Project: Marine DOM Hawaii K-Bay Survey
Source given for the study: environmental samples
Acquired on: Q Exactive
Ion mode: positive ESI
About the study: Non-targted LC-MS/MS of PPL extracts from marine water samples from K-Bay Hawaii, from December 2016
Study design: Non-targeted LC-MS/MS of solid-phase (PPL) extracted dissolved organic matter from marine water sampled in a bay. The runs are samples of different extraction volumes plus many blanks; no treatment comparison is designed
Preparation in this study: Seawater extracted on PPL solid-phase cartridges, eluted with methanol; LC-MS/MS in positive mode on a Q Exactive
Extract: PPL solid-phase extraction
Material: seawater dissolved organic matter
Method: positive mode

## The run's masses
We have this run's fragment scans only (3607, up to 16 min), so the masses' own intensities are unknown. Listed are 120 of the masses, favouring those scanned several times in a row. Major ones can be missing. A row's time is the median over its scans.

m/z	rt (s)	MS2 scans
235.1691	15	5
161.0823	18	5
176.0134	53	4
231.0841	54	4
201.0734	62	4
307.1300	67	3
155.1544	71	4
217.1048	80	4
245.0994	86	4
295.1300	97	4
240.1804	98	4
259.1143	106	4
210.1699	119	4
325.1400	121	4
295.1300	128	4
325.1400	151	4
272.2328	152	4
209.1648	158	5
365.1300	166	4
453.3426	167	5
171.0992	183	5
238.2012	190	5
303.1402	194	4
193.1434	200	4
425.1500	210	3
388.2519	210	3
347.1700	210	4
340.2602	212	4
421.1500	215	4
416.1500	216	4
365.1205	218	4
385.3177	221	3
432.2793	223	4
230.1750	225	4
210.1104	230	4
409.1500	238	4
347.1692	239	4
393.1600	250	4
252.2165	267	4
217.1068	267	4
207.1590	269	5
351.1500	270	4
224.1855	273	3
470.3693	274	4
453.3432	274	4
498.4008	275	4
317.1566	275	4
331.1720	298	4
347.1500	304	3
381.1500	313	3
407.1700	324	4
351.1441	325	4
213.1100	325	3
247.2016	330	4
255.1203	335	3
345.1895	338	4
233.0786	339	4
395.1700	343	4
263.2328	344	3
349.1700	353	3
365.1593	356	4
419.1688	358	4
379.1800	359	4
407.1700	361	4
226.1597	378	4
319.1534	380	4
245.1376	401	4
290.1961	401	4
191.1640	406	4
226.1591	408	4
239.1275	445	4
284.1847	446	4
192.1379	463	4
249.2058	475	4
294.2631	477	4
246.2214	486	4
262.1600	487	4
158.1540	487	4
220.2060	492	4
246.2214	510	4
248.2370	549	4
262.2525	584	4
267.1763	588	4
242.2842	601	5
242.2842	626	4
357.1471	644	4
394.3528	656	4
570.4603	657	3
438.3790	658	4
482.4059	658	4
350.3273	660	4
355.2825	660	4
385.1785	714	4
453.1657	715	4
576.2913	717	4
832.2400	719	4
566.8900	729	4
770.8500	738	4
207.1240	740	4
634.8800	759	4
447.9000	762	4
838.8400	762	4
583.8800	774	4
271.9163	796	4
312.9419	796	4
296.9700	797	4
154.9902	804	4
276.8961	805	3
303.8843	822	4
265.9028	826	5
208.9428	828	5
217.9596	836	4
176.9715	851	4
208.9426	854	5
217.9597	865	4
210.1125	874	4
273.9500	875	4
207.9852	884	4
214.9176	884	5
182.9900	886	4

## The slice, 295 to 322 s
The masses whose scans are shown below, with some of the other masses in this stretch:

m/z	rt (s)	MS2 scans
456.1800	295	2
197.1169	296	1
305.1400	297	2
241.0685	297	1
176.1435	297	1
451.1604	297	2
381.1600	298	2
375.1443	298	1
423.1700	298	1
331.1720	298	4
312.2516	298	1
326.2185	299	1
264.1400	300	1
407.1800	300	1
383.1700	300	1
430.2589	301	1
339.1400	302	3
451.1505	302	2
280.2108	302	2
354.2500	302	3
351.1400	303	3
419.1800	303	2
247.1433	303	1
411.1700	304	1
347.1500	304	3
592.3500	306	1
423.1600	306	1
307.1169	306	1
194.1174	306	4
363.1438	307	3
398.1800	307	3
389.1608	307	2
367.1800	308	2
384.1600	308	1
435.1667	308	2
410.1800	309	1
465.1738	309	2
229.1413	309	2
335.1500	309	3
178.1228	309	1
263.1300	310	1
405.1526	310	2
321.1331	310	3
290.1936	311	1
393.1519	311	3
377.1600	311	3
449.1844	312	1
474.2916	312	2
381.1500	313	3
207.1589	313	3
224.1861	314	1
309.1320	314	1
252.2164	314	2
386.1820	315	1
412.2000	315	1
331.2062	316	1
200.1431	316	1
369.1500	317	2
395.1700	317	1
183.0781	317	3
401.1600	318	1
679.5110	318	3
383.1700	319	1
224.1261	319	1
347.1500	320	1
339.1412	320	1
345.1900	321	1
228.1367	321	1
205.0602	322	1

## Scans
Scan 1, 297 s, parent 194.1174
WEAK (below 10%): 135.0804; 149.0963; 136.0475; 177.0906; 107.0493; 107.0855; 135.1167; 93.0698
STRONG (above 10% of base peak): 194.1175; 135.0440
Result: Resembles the [M+H]+ spectrum of Dimoxamine (CCC(N)Cc1cc(OC)c(C)cc1OC, m/z 224.1645); the precursor differs by -C2H6. Formula C11H15NO2, [M+H]+. The link is tentative.
Peaks: 107.0493 C7H7O+ (loss of C4H9NO) | 107.0855 C8H11+ (loss of C3H5NO2) | 135.0440 C8H7O2+ (loss of C3H9N) | 135.0804 C9H11O+ (loss of C2H5NO) | 177.0906 C11H13O2+ (loss of NH3) | 194.1175 C11H16NO2+ (precursor)

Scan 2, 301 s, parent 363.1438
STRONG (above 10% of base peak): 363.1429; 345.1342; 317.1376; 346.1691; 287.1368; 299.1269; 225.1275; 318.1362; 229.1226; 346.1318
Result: The ion is C19H23O7+. Confidence 0.98.
Peaks: 225.1275 C16H17O+ | 229.1226 C15H17O2+ | 299.1269 C18H19O4+ (loss of CH2O2 + H2O) | 317.1376 C18H21O5+ (loss of CH2O2) | 345.1342 C19H21O6+ (loss of H2O) | 363.1429 C19H23O7+ (precursor)

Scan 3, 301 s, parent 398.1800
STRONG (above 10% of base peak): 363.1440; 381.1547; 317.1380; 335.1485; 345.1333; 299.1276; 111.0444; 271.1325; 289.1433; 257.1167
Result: Likely formula C19H24O8 ([M+NH4]+, ion C19H28NO8+). Confidence 0.92.
Peaks: 111.0444 C6H7O2+ | 257.1167 C16H17O3+ | 271.1325 C17H19O3+ | 289.1433 C17H21O4+ | 299.1276 C18H19O4+ | 317.1380 C18H21O5+ | 335.1485 C18H23O6+ (loss of CH5NO2) | 345.1333 C19H21O6+ (loss of 2 H2O + NH3) | 363.1440 C19H23O7+ (loss of H2O + NH3) | 381.1547 C19H25O8+ (loss of NH3)

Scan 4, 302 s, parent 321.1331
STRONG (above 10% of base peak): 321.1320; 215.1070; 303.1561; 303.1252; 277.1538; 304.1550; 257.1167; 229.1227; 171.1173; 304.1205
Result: Likely formula C17H20O6 ([M+H]+, ion C17H21O6+). Confidence 0.81.
Peaks: 171.1173 C13H15+ | 215.1070 C14H15O2+ | 229.1227 C15H17O2+ (loss of C2H4O4) | 257.1167 C16H17O3+ (loss of CH2O2 + H2O) | 321.1320 C17H21O6+ (precursor)

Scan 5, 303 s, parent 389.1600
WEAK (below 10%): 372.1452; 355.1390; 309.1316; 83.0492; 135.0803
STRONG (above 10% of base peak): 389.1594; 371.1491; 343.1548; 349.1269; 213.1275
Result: The ion is C21H25O7+. Confidence 0.90.
Peaks: 83.0492 C5H7O+ | 135.0803 C9H11O+ | 213.1275 C15H17O+ | 309.1316 C16H21O6+ (loss of C5H4O) | 343.1548 C20H23O5+ (loss of CH2O2) | 349.1269 C18H21O7+ (loss of C3H4) | 371.1491 C21H23O6+ (loss of H2O) | 389.1594 C21H25O7+ (precursor)

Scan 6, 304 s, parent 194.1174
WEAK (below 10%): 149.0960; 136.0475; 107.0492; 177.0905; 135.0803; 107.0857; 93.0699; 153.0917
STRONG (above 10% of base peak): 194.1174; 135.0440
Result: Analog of Dimoxamine (CCC(N)Cc1cc(OC)c(C)cc1OC); mass difference -30.0470, -C2H6. Formula C11H15NO2, [M+H]+. Treat the relationship as a lead only.
Peaks: 107.0492 C7H7O+ (loss of C4H9NO) | 107.0857 C8H11+ (loss of C3H5NO2) | 135.0440 C8H7O2+ (loss of C3H9N) | 135.0803 C9H11O+ (loss of C2H5NO) | 153.0917 C9H13O2+ (loss of C2H3N) | 177.0905 C11H13O2+ (loss of NH3) | 194.1174 C11H16NO2+ (precursor)

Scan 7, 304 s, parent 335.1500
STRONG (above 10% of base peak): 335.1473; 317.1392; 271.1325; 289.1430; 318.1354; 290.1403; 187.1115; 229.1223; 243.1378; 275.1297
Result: Best ion formula, uncertain: C18H23O6+. Confidence 0.81.
Peaks: 187.1115 C13H15O+ | 229.1223 C15H17O2+ | 243.1378 C16H19O2+ (loss of C2H4O4) | 271.1325 C17H19O3+ (loss of CH2O2 + H2O) | 275.1297 C16H19O4+ (loss of C2H4O2) | 289.1430 C17H21O4+ (loss of CH2O2) | 317.1392 C18H21O5+ (loss of H2O) | 335.1473 C18H23O6+ (precursor)

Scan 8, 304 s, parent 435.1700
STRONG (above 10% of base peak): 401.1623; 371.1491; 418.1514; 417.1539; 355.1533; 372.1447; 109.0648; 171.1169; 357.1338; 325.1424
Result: Small ions: 171.1169 C13H15+. No formula scored well. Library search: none.

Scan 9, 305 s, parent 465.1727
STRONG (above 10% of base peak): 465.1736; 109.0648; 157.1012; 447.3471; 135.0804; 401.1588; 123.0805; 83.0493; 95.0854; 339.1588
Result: Best ion formula, uncertain: C23H29O10+. A better scan would help confirm this. Confidence 0.66.
Peaks: 83.0493 C5H7O+ | 95.0854 C7H11+ | 109.0648 C7H9O+ | 123.0805 C8H11O+ | 135.0804 C9H11O+ | 157.1012 C12H13+ | 339.1588 C21H23O4+ | 401.1588 C22H25O7+ (loss of CH2O2 + H2O) | 465.1736 C23H29O10+ (precursor)

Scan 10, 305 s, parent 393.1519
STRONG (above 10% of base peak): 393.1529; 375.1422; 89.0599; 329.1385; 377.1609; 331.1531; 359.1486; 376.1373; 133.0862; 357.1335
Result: Best ion formula, uncertain: C20H25O8+. A better scan would help confirm this. Confidence 0.70.
Peaks: 89.0599 C4H9O2+ | 133.0862 C6H13O3+ | 329.1385 C19H21O5+ (loss of CH2O2 + H2O) | 331.1531 C19H23O5+ (loss of CH2O3) | 357.1335 C20H21O6+ (loss of 2 H2O) | 375.1422 C20H23O7+ (loss of H2O) | 393.1529 C20H25O8+ (precursor)

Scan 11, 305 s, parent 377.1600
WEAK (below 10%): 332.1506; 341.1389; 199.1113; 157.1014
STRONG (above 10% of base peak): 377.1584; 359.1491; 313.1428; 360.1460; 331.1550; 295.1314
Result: Likely formula C20H24O7 ([M+H]+, ion C20H25O7+). Confidence 0.85.
Candidates for C20H24O7 [M+H]+, with the chance of each: Ailanthone, C=C1C(O)C2(O)OCC34C(CC5C(C)=CC(=O)C(O)C5(C)C23)OC(=O)CC14 16% | Shinjudilactone, CC1=CC(=O)C(O)C2(C)C1CC1OC(=O)CC3C(C)C4(O)C(=O)OCC13C42 5% | other 79%
Peaks: 157.1014 C12H13+ | 199.1113 C14H15O+ | 295.1314 C19H19O3+ | 313.1428 C19H21O4+ (loss of CH2O2 + H2O) | 331.1550 C19H23O5+ (loss of CH2O2) | 341.1389 C20H21O5+ (loss of 2 H2O) | 359.1491 C20H23O6+ (loss of H2O) | 377.1584 C20H25O7+ (precursor)

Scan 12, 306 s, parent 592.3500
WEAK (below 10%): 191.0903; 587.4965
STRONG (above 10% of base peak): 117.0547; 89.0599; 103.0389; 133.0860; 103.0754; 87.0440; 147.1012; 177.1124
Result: Tentatively COC(=O)COCCOCCOCCOCCOCCOCCOCCOCCOCCOCCOCCO (C25H50O14, [M+NH4]+). Confidence 0.51. Class: Carboxylic acids and derivatives.
Candidates for C25H50O14 [M+NH4]+, with the chance of each: COC(=O)COCCOCCOCCOCCOCCOCCOCCOCCOCCOCCOCCO 51% | other 49%
Peaks: 87.0440 C4H7O2+ | 89.0599 C4H9O2+ | 103.0389 C4H7O3+ | 103.0754 C5H11O2+ | 117.0547 C5H9O3+ | 133.0860 C6H13O3+ | 147.1012 C7H15O3+ | 177.1124 C8H17O4+ | 191.0903 C8H15O5+

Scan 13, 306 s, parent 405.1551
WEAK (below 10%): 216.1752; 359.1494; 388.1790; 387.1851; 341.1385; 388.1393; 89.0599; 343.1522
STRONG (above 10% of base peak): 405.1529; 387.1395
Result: Best ion formula, uncertain: C21H25O8+. Confidence 0.59.
Peaks: 89.0599 C4H9O2+ | 341.1385 C20H21O5+ (loss of CH2O2 + H2O) | 343.1522 C20H23O5+ (loss of CH2O3) | 359.1494 C20H23O6+ (loss of CH2O2) | 405.1529 C21H25O8+ (precursor)

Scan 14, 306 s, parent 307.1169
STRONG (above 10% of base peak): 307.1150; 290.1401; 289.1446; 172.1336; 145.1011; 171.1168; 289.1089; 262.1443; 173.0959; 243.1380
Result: Best ion formula, uncertain: C14H20NaO6+. A better scan would help confirm this. Confidence 0.62.
Peaks: 145.1011 C11H13+ | 171.1168 C13H15+ | 173.0959 C12H13O+ | 307.1150 C14H20NaO6+ (precursor)

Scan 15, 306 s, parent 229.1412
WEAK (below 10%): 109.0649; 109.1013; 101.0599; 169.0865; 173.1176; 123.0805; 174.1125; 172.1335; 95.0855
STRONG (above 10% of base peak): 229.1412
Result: Tentatively Triethylene glycol monobutyl ether, CCCCOCCOCCOCCO (C10H22O4, [M+Na]+). Another ion of the same compound would help confirm this. Confidence 0.63.
Peaks: 95.0855 C7H11+ | 101.0599 C5H9O2+ | 109.0649 C7H9O+ | 109.1013 C8H13+ | 123.0805 C8H11O+ | 173.1176 C9H17O3+ | 229.1412 C10H22NaO4+ (precursor)

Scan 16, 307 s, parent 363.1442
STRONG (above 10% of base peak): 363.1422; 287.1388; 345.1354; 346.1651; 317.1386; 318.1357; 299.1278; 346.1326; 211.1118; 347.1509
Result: Likely formula C19H22O7 ([M+H]+, ion C19H23O7+). Confidence 0.96.
Peaks: 211.1118 C15H15O+ | 299.1278 C18H19O4+ (loss of CH2O2 + H2O) | 317.1386 C18H21O5+ (loss of CH2O2) | 345.1354 C19H21O6+ (loss of H2O) | 363.1422 C19H23O7+ (precursor)

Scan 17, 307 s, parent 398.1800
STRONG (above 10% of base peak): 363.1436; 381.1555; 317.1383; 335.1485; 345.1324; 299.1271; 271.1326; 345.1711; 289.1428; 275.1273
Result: Likely formula C19H24O8 ([M+NH4]+, ion C19H28NO8+). Confidence 0.94.
Peaks: 271.1326 C17H19O3+ | 275.1273 C16H19O4+ | 289.1428 C17H21O4+ | 299.1271 C18H19O4+ | 317.1383 C18H21O5+ | 335.1485 C18H23O6+ (loss of CH5NO2) | 345.1324 C19H21O6+ (loss of 2 H2O + NH3) | 363.1436 C19H23O7+ (loss of H2O + NH3) | 381.1555 C19H25O8+ (loss of NH3)

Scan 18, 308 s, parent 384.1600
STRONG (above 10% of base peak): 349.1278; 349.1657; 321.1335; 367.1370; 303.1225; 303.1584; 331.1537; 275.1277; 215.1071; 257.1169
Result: Probably not a sample metabolite as such: calcium adduct ion, CaC13H32N2O6S+. Confidence 0.72.

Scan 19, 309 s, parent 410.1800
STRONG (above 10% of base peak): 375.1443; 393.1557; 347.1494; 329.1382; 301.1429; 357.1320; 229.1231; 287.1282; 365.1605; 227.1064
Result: Likely formula C20H24O8 ([M+NH4]+, ion C20H28NO8+). Confidence 0.93.
Peaks: 227.1064 C15H15O2+ | 229.1231 C15H17O2+ | 287.1282 C17H19O4+ | 301.1429 C18H21O4+ | 329.1382 C19H21O5+ | 347.1494 C19H23O6+ (loss of CH5NO2) | 357.1320 C20H21O6+ (loss of 2 H2O + NH3) | 365.1605 C19H25O7+ (loss of CH3NO) | 375.1443 C20H23O7+ (loss of H2O + NH3) | 393.1557 C20H25O8+ (loss of NH3)

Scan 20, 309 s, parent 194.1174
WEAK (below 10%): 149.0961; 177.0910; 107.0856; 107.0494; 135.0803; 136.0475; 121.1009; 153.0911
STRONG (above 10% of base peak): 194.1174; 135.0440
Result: Level 3: related to the [M+H]+ ion of Dimoxamine, CCC(N)Cc1cc(OC)c(C)cc1OC, with -C2H6 (-30.0470 Da). Formula C11H15NO2, [M+H]+. The formula is firmer than the structure.
Peaks: 107.0494 C7H7O+ (loss of C4H9NO) | 107.0856 C8H11+ (loss of C3H5NO2) | 135.0440 C8H7O2+ (loss of C3H9N) | 135.0803 C9H11O+ (loss of C2H5NO) | 153.0911 C9H13O2+ (loss of C2H3N) | 177.0910 C11H13O2+ (loss of NH3) | 194.1174 C11H16NO2+ (precursor)

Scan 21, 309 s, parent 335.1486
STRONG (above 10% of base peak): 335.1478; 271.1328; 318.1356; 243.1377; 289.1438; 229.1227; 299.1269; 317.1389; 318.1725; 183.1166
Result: Likely formula C18H22O6 ([M+H]+, ion C18H23O6+). Confidence 0.81.
Peaks: 183.1166 C14H15+ | 229.1227 C15H17O2+ | 243.1377 C16H19O2+ (loss of C2H4O4) | 271.1328 C17H19O3+ (loss of CH2O2 + H2O) | 289.1438 C17H21O4+ (loss of CH2O2) | 299.1269 C18H19O4+ (loss of 2 H2O) | 317.1389 C18H21O5+ (loss of H2O) | 335.1478 C18H23O6+ (precursor)

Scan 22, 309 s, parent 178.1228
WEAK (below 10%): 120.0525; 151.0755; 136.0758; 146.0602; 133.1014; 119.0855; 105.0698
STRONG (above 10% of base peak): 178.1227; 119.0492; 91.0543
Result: The ion is C11H16NO+. Confidence 1.00.
Peaks: 91.0543 C7H7+ (loss of C4H9NO) | 105.0698 C8H9+ (loss of C3H7NO) | 119.0492 C8H7O+ (loss of C3H9N) | 119.0855 C9H11+ (loss of C2H5NO) | 133.1014 C10H13+ (loss of CH3NO) | 136.0758 C8H10NO+ (loss of C3H6) | 178.1227 C11H16NO+ (precursor)

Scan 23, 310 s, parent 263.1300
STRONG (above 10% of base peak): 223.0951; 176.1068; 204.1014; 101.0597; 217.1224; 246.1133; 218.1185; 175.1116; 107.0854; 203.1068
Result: Small ions: 107.0854 C8H11+. No formula scored well. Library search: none.

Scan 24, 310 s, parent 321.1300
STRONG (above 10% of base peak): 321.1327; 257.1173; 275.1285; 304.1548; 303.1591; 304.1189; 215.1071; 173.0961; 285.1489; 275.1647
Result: Best ion formula, uncertain: C17H21O6+. Confidence 0.64.
Peaks: 173.0961 C12H13O+ | 215.1071 C14H15O2+ | 257.1173 C16H17O3+ (loss of CH2O2 + H2O) | 275.1285 C16H19O4+ (loss of CH2O2) | 321.1327 C17H21O6+ (precursor)

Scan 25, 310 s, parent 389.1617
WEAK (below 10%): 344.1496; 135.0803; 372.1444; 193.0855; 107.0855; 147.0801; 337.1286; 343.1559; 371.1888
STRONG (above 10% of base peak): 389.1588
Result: Best ion formula, uncertain: C21H25O7+. A better scan would help confirm this. Confidence 0.70.
Peaks: 107.0855 C8H11+ | 135.0803 C9H11O+ | 147.0801 C10H11O+ | 193.0855 C11H13O3+ | 337.1286 C17H21O7+ (loss of C4H4) | 343.1559 C20H23O5+ (loss of CH2O2) | 389.1588 C21H25O7+ (precursor)

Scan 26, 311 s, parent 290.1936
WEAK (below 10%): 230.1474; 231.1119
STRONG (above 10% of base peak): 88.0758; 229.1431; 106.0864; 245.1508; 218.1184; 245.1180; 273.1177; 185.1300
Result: Likely formula C14H27NO5 ([M+H]+, ion C14H28NO5+). Confidence 0.97.
Peaks: 88.0758 C4H10NO+ | 106.0864 C4H12NO2+ | 229.1431 C12H21O4+ (loss of C2H7NO)

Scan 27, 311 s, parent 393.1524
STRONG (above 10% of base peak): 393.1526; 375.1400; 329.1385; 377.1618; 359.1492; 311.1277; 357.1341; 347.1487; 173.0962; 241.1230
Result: Reads as metal adduct ion. Confidence 0.63.

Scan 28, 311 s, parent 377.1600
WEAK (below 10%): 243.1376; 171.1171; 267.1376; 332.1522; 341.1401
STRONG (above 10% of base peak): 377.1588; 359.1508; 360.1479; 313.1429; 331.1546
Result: Likely formula C20H24O7 ([M+H]+, ion C20H25O7+). Confidence 0.74.
Peaks: 171.1171 C13H15+ | 243.1376 C16H19O2+ | 267.1376 C18H19O2+ | 313.1429 C19H21O4+ (loss of CH2O2 + H2O) | 331.1546 C19H23O5+ (loss of CH2O2) | 341.1401 C20H21O5+ (loss of 2 H2O) | 359.1508 C20H23O6+ (loss of H2O) | 377.1588 C20H25O7+ (precursor)

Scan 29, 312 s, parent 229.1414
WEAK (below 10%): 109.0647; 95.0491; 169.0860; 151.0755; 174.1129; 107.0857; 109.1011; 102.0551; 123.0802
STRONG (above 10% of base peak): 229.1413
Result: Likely Triethylene glycol monobutyl ether, CCCCOCCOCCOCCO (C10H22O4, [M+Na]+). Another ion of the same compound would help confirm this. Confidence 0.79.
Peaks: 95.0491 C6H7O+ | 107.0857 C8H11+ | 109.0647 C7H9O+ | 109.1011 C8H13+ | 123.0802 C8H11O+ | 229.1413 C10H22NaO4+ (precursor)

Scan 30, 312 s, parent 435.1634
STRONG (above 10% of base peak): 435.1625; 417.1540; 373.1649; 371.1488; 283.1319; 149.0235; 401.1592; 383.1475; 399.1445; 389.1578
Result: Best ion formula, uncertain: C22H27O9+. Confidence 0.79.
Peaks: 149.0235 C8H5O3+ | 283.1319 C18H19O3+ | 371.1488 C21H23O6+ (loss of CH2O2 + H2O) | 373.1649 C21H25O6+ (loss of CH2O3) | 389.1578 C21H25O7+ (loss of CH2O2) | 399.1445 C22H23O7+ (loss of 2 H2O) | 417.1540 C22H25O8+ (loss of H2O) | 435.1625 C22H27O9+ (precursor)

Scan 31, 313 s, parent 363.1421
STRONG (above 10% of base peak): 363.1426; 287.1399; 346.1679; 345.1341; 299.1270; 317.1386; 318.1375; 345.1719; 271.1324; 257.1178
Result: Best ion formula, uncertain: C19H23O7+. Confidence 0.54.
Peaks: 257.1178 C16H17O3+ | 271.1324 C17H19O3+ (loss of C2H4O4) | 299.1270 C18H19O4+ (loss of CH2O2 + H2O) | 317.1386 C18H21O5+ (loss of CH2O2) | 345.1341 C19H21O6+ (loss of H2O) | 363.1426 C19H23O7+ (precursor)

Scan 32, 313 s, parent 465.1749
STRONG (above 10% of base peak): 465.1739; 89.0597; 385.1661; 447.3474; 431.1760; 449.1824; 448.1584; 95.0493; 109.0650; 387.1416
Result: Best ion formula, uncertain: C23H29O10+. Confidence 0.81.
Peaks: 89.0597 C4H9O2+ | 95.0493 C6H7O+ | 109.0650 C7H9O+ | 385.1661 C22H25O6+ (loss of CH4O4) | 387.1416 C21H23O7+ (loss of C2H6O3) | 465.1739 C23H29O10+ (precursor)

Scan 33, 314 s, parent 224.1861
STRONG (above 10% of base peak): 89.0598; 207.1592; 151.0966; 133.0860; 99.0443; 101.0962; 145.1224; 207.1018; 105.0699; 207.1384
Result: Elutes with scan 29, and together they fit one molecule, C10H22O4, as [M+Na]+ there and [M+NH4]+ here. Likely Triethylene glycol monobutyl ether, CCCCOCCOCCOCCO (C10H22O4, [M+NH4]+). Confidence 0.86. Class: Organooxygen compounds.
Candidates for C10H22O4 [M+NH4]+, with the chance of each: Triethylene glycol monobutyl ether, CCCCOCCOCCOCCO 86% | other 14%
Peaks: 89.0598 C4H9O2+ (piece *CCOCCO) | 99.0443 C5H7O2+ | 101.0962 C6H13O+ (piece *CCOCCCC) | 105.0699 C8H9+ | 145.1224 C8H17O2+ (piece *CCOCCOCCCC) | 151.0966 C6H15O4+ (piece *OCCOCCOCCO) | 207.1592 C10H23O4+ (loss of NH3)

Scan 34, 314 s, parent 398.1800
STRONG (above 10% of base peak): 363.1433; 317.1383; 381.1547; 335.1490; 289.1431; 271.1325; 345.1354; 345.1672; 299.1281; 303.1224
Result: Likely formula C19H24O8 ([M+NH4]+, ion C19H28NO8+). Confidence 0.92.
Peaks: 271.1325 C17H19O3+ | 289.1431 C17H21O4+ | 299.1281 C18H19O4+ | 303.1224 C17H19O5+ | 317.1383 C18H21O5+ | 335.1490 C18H23O6+ (loss of CH5NO2) | 345.1354 C19H21O6+ (loss of 2 H2O + NH3) | 363.1433 C19H23O7+ (loss of H2O + NH3) | 381.1547 C19H25O8+ (loss of NH3)

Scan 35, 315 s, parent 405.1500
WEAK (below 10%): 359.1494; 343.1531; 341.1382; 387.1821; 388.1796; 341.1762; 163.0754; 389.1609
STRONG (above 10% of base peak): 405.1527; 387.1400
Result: Best ion formula, uncertain: C19H26NaO8+. A better scan would help confirm this. Confidence 0.72.
Peaks: 163.0754 C10H11O2+ | 341.1382 C18H22NaO5+ (loss of CH2O2 + H2O) | 343.1531 C18H24NaO5+ (loss of CH2O3) | 387.1400 C19H24NaO7+ (loss of H2O) | 405.1527 C19H26NaO8+ (precursor)

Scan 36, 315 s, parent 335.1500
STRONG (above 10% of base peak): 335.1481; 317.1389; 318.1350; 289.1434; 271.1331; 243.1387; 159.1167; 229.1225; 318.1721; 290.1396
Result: Likely formula C18H22O6 ([M+H]+, ion C18H23O6+). Confidence 0.81.
Peaks: 159.1167 C12H15+ | 229.1225 C15H17O2+ | 243.1387 C16H19O2+ (loss of C2H4O4) | 271.1331 C17H19O3+ (loss of CH2O2 + H2O) | 289.1434 C17H21O4+ (loss of CH2O2) | 317.1389 C18H21O5+ (loss of H2O) | 335.1481 C18H23O6+ (precursor)

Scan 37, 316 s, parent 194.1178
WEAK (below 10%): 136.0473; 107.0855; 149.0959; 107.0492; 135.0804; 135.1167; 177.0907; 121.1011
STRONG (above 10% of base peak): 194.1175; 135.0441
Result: The ion is C11H16NO2+. Confidence 0.99.
Peaks: 107.0492 C7H7O+ (loss of C4H9NO) | 107.0855 C8H11+ (loss of C3H5NO2) | 121.1011 C9H13+ (loss of C2H3NO2) | 135.0441 C8H7O2+ (loss of C3H9N) | 135.0804 C9H11O+ (loss of C2H5NO) | 135.1167 C10H15+ (loss of CHNO2) | 149.0959 C10H13O+ (loss of CH3NO) | 177.0907 C11H13O2+ (loss of NH3) | 194.1175 C11H16NO2+ (precursor)

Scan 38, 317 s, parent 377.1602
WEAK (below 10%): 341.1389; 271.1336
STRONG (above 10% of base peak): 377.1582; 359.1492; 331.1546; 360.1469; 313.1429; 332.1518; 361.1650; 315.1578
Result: Likely formula C20H24O7 ([M+H]+, ion C20H25O7+). Confidence 0.75.
Peaks: 271.1336 C17H19O3+ | 313.1429 C19H21O4+ (loss of CH2O2 + H2O) | 315.1578 C19H23O4+ (loss of CH2O3) | 331.1546 C19H23O5+ (loss of CH2O2) | 341.1389 C20H21O5+ (loss of 2 H2O) | 359.1492 C20H23O6+ (loss of H2O) | 377.1582 C20H25O7+ (precursor)

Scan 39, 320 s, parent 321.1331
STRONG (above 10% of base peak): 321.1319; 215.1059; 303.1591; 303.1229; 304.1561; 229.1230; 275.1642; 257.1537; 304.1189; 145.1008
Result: Likely formula C17H20O6 ([M+H]+, ion C17H21O6+). Confidence 0.82.
Peaks: 145.1008 C11H13+ | 215.1059 C14H15O2+ | 229.1230 C15H17O2+ (loss of C2H4O4) | 303.1229 C17H19O5+ (loss of H2O) | 321.1319 C17H21O6+ (precursor)

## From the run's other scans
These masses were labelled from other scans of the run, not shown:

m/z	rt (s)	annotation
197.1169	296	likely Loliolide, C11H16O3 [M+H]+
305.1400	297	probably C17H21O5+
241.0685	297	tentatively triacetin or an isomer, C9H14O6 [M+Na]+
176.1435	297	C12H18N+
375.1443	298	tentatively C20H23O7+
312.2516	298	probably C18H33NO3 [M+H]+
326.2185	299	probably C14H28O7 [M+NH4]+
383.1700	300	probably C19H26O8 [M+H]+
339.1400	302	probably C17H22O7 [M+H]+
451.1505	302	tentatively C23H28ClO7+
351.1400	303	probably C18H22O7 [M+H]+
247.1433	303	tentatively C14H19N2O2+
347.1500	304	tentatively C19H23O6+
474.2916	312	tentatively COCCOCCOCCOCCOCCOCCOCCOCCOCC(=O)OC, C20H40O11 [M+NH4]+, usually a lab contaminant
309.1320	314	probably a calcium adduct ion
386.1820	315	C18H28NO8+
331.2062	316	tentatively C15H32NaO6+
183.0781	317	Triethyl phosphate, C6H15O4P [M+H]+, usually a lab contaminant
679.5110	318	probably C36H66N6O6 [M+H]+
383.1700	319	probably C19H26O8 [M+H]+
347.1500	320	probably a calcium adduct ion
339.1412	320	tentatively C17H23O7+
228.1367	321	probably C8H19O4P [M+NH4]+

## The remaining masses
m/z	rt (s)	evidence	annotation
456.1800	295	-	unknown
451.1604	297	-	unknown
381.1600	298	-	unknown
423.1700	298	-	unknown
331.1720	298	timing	probably [M+Na]+ of the molecule that gives 326.2185 (C14H28O7)
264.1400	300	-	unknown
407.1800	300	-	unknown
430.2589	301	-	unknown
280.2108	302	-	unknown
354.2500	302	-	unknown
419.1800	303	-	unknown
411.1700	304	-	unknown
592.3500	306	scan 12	tentatively COC(=O)COCCOCCOCCOCCOCCOCCOCCOCCOCCOCCOCCO, C25H50O14 [M+NH4]+, usually a lab contaminant
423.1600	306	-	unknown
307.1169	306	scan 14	tentatively C14H20NaO6+
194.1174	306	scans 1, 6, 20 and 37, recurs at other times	probably C11H15NO2 [M+H]+ (perhaps background, or a peak's tail)
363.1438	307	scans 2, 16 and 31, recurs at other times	probably C19H22O7 [M+H]+ (perhaps background, or a peak's tail)
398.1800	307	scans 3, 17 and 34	probably C19H24O8 [M+NH4]+
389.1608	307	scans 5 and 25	C21H25O7+
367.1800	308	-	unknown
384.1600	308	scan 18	probably a calcium adduct ion
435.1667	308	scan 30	tentatively C22H27O9+
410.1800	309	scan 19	probably C20H24O8 [M+NH4]+
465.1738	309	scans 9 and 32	tentatively C23H29O10+
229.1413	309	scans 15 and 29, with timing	probably [M+Na]+ of the molecule that gives 224.1861 (likely Triethylene glycol monobutyl ether), usually a lab contaminant
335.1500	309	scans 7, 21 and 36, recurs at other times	probably C18H22O6 [M+H]+ (perhaps background, or a peak's tail)
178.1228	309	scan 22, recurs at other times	C11H16NO+ (perhaps background, or a peak's tail)
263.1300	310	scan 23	unknown
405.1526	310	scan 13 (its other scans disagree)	tentatively C21H25O8+
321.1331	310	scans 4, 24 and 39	probably C17H20O6 [M+H]+
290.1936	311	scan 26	probably C14H27NO5 [M+H]+
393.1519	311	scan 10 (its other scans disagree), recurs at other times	tentatively C20H25O8+ (perhaps background, or a peak's tail)
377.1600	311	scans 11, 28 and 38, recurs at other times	probably C20H24O7 [M+H]+ (perhaps background, or a peak's tail)
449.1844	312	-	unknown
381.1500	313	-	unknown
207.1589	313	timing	probably [M+H]+ of the molecule that gives 224.1861 (likely Triethylene glycol monobutyl ether), usually a lab contaminant
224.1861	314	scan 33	likely Triethylene glycol monobutyl ether, C10H22O4 [M+NH4]+, usually a lab contaminant
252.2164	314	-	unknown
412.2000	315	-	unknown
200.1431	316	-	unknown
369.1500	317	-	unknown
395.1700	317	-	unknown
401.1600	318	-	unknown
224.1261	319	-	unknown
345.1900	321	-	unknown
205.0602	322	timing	probably [M+Na]+ of the molecule that gives 183.0781 (Triethyl phosphate), usually a lab contaminant

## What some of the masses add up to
- At 299 s, 2 masses probably come from one molecule, C14H28O7: 326.2185 [M+NH4]+ and 331.1720 [M+Na]+.
- At 314 s, 3 masses probably come from one molecule, likely Triethylene glycol monobutyl ether (C10H22O4), usually a lab contaminant: 224.1861 [M+NH4]+, 207.1589 [M+H]+ and 229.1413 [M+Na]+.
- At 317 s, 2 masses probably come from one molecule, Triethyl phosphate (C6H15O4P), usually a lab contaminant: 183.0781 [M+H]+ and 205.0602 [M+Na]+.